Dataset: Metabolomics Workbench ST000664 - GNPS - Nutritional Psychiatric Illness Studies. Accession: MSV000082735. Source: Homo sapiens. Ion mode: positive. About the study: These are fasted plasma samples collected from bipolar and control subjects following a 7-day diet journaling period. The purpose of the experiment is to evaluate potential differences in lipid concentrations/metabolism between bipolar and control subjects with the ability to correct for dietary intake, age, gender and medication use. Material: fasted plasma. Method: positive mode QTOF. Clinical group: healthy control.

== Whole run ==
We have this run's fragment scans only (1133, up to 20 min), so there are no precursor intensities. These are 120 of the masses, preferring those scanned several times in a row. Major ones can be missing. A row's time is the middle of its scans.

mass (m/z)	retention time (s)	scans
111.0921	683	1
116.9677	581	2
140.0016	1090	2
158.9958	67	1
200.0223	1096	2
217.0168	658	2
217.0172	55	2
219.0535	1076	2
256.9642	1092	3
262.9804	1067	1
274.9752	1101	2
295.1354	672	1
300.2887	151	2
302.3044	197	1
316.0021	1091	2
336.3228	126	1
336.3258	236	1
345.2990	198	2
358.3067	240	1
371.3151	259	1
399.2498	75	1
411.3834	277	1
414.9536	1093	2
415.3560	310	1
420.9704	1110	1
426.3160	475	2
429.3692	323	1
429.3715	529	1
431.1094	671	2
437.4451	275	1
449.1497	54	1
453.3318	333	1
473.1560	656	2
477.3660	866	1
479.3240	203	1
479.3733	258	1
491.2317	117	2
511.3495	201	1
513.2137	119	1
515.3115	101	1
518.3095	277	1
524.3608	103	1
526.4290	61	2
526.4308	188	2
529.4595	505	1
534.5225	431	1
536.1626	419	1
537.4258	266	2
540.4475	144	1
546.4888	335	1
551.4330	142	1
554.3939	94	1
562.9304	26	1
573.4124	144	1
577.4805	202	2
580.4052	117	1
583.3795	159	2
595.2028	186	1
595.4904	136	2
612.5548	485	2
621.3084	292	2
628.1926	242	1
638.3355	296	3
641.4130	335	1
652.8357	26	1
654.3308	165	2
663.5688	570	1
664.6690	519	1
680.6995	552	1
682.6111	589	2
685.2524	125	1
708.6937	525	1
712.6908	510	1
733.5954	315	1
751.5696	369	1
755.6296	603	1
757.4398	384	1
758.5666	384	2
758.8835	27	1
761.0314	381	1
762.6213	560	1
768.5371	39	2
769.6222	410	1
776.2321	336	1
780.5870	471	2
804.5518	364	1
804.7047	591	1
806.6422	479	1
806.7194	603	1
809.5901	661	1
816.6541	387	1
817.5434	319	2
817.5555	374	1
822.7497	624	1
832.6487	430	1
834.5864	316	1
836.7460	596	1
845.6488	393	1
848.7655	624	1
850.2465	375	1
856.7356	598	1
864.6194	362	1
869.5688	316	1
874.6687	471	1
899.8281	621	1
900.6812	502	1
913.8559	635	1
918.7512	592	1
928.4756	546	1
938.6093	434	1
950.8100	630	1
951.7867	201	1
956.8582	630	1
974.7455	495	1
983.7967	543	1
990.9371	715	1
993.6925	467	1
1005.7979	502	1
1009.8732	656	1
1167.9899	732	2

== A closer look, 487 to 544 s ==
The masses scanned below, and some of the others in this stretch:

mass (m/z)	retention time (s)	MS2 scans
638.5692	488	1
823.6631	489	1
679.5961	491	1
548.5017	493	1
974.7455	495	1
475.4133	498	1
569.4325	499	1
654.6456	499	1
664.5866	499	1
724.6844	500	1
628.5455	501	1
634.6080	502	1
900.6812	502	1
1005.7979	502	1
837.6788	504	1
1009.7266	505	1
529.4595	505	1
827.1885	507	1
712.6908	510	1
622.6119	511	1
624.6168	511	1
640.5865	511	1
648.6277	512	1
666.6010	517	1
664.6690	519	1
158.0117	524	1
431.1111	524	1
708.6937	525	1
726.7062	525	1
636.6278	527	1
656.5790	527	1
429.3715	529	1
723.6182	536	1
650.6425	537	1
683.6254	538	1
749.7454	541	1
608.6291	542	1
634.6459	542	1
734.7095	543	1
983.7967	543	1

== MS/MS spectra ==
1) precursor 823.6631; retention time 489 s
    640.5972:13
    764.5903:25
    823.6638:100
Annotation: Lipid SM 41:1;O2 (C46H93N2O6P, [M+Na]+); chains and positions are not fixed. Confidence 0.95.
Peaks: 764.5903 C43H84NNaO6P+ (C3H9N lost) | 823.6638 C46H93N2NaO6P+ (precursor)

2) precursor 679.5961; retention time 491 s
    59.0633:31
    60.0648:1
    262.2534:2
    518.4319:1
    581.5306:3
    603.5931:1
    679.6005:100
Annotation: Ion formula probably C41H79N2O5+. Another ion of the same compound would help confirm this.

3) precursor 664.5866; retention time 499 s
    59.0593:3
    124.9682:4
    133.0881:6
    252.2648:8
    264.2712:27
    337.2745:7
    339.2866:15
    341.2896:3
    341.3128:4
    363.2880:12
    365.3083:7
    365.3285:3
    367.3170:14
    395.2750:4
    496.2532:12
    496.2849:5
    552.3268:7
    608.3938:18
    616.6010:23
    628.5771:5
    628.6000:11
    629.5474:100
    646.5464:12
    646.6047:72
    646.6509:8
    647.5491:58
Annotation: Ion formula probably C41H78NO5+. A better scan would help confirm this.

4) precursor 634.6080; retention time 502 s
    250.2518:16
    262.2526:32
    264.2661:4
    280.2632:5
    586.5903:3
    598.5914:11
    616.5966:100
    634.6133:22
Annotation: Ion formula C41H80NO3+; adduct and structure open. A better scan would help confirm this.

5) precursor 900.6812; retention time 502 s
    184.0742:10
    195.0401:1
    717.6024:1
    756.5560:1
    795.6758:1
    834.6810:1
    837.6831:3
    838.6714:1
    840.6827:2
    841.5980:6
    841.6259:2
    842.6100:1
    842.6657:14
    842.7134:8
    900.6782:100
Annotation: Ion formula probably C52H96NNaO7P+. A better scan would help confirm this.

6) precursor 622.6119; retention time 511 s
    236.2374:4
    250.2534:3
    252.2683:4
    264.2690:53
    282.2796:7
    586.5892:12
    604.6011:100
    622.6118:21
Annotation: Cer 18:1;O2/22:0, C40H79NO3, [M+H]+; ceramide by its class-specific fragments.
Peaks: 252.2683 C17H34N+ | 264.2690 C18H34N+ | 282.2796 C18H36NO+ | 604.6011 C40H78NO2+ (H2O lost) | 622.6118 C40H80NO3+ (precursor)

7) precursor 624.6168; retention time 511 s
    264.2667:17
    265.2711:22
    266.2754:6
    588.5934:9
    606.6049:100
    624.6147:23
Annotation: Ion formula C40H80NO3+; adduct and structure open. What was isolated is the M+2 isotope of that ion.

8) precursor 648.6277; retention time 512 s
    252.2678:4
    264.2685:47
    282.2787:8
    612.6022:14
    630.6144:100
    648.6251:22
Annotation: Level 3: Cer 18:1;O2/24:1 | C42H81NO3 | [M+H]+.
Peaks: 252.2678 C17H34N+ | 264.2685 C18H34N+ | 282.2787 C18H36NO+ | 648.6251 C42H82NO3+ (precursor)

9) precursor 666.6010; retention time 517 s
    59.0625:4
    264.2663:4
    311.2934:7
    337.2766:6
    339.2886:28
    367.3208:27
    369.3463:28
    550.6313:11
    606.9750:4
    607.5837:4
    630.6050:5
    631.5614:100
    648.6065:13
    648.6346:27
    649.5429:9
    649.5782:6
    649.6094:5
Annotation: Ion formula probably C41H80NO5+. A better scan would help confirm this.

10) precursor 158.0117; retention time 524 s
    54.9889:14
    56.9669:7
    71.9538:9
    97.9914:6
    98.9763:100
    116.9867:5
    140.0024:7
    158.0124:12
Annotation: Reads as inorganic or metal-containing ion. Confidence 0.80.

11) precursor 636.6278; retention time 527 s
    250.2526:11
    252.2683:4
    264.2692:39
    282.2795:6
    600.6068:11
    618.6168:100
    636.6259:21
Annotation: ceramide; Cer 18:1;O2/23:0; C41H81NO3; [M+H]+.
Peaks: 250.2526 C17H32N+ | 264.2692 C18H34N+ | 282.2795 C18H36NO+ | 600.6068 C41H78NO+ (2 H2O lost) | 618.6168 C41H80NO2+ (H2O lost) | 636.6259 C41H82NO3+ (precursor)

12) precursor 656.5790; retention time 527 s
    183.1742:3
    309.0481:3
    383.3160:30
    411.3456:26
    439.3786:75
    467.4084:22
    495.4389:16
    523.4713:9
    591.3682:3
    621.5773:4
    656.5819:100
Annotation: Lipid: TG 36:0 (C39H74O6, [M+NH4]+).
Peaks: 183.1742 C12H23O+ | 383.3160 C23H43O4+ | 411.3456 C25H47O4+ | 439.3786 C27H51O4+ | 467.4084 C29H55O4+ (C10H23NO2 lost) | 495.4389 C31H59O4+ (C8H19NO2 lost) | 523.4713 C33H63O4+ (C6H15NO2 lost) | 656.5819 C39H78NO6+ (precursor)

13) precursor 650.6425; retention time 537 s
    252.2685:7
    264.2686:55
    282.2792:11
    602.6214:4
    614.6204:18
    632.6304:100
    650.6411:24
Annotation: ceramide; Cer 18:1;O2/24:0; C42H83NO3; [M+H]+.
Peaks: 252.2685 C17H34N+ | 264.2686 C18H34N+ | 282.2792 C18H36NO+ | 602.6214 C41H80NO+ (CH4O2 lost) | 650.6411 C42H84NO3+ (precursor)

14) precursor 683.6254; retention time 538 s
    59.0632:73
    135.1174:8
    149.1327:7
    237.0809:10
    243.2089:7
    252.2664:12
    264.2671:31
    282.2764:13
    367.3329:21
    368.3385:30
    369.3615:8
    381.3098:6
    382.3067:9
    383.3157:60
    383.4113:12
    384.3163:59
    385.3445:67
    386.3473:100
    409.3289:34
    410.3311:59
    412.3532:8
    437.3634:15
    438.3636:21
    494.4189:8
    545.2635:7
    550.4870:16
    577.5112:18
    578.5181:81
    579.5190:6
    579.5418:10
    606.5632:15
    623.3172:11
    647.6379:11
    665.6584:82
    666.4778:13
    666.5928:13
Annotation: Low-mass fragments fit 149.1327 C11H17+, 135.1174 C10H15+.

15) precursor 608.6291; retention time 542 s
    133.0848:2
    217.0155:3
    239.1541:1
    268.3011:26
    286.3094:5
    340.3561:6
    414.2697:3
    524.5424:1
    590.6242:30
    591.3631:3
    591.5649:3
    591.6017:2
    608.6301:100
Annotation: Candidate ion formulas, none certain: C40H82NO2+ 0.66. Under C40H82NO2+: fragments: 590.6242 C40H80NO+, 340.3561 C22H46NO+, 286.3094 C18H40NO+, 268.3011 C18H38N+. Losses from the precursor: H2O to 590.6242.

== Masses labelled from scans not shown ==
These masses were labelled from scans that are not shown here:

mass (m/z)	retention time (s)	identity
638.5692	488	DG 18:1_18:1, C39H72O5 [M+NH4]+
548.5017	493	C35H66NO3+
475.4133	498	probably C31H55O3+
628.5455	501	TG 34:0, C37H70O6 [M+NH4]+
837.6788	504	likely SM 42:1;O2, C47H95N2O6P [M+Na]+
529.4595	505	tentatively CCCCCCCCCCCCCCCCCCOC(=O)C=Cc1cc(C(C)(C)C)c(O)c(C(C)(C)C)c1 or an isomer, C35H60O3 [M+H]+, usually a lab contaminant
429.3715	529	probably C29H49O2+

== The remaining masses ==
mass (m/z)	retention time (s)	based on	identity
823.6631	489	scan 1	SM 41:1;O2, C46H93N2O6P [M+Na]+
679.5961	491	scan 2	tentatively C41H79N2O5+
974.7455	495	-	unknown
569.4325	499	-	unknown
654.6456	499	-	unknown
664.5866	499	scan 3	tentatively C41H78NO5+
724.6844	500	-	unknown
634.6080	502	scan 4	probably C41H80NO3+
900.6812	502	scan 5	tentatively C52H96NNaO7P+
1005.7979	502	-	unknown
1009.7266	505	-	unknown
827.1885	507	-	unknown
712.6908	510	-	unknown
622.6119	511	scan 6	Cer 18:1;O2/22:0, C40H79NO3 [M+H]+
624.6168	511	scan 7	perhaps an isotope peak of C40H80NO3+
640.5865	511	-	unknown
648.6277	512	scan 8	Cer 18:1;O2/24:1, C42H81NO3 [M+H]+
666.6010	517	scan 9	tentatively C41H80NO5+
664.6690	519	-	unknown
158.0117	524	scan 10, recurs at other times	probably an inorganic or metal-containing ion (perhaps background, or a peak's tail)
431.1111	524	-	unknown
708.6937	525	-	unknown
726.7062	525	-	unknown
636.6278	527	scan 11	Cer 18:1;O2/23:0, C41H81NO3 [M+H]+
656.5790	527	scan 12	TG 36:0, C39H74O6 [M+NH4]+
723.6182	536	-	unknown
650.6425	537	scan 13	Cer 18:1;O2/24:0, C42H83NO3 [M+H]+
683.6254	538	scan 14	unknown
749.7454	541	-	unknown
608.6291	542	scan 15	unknown
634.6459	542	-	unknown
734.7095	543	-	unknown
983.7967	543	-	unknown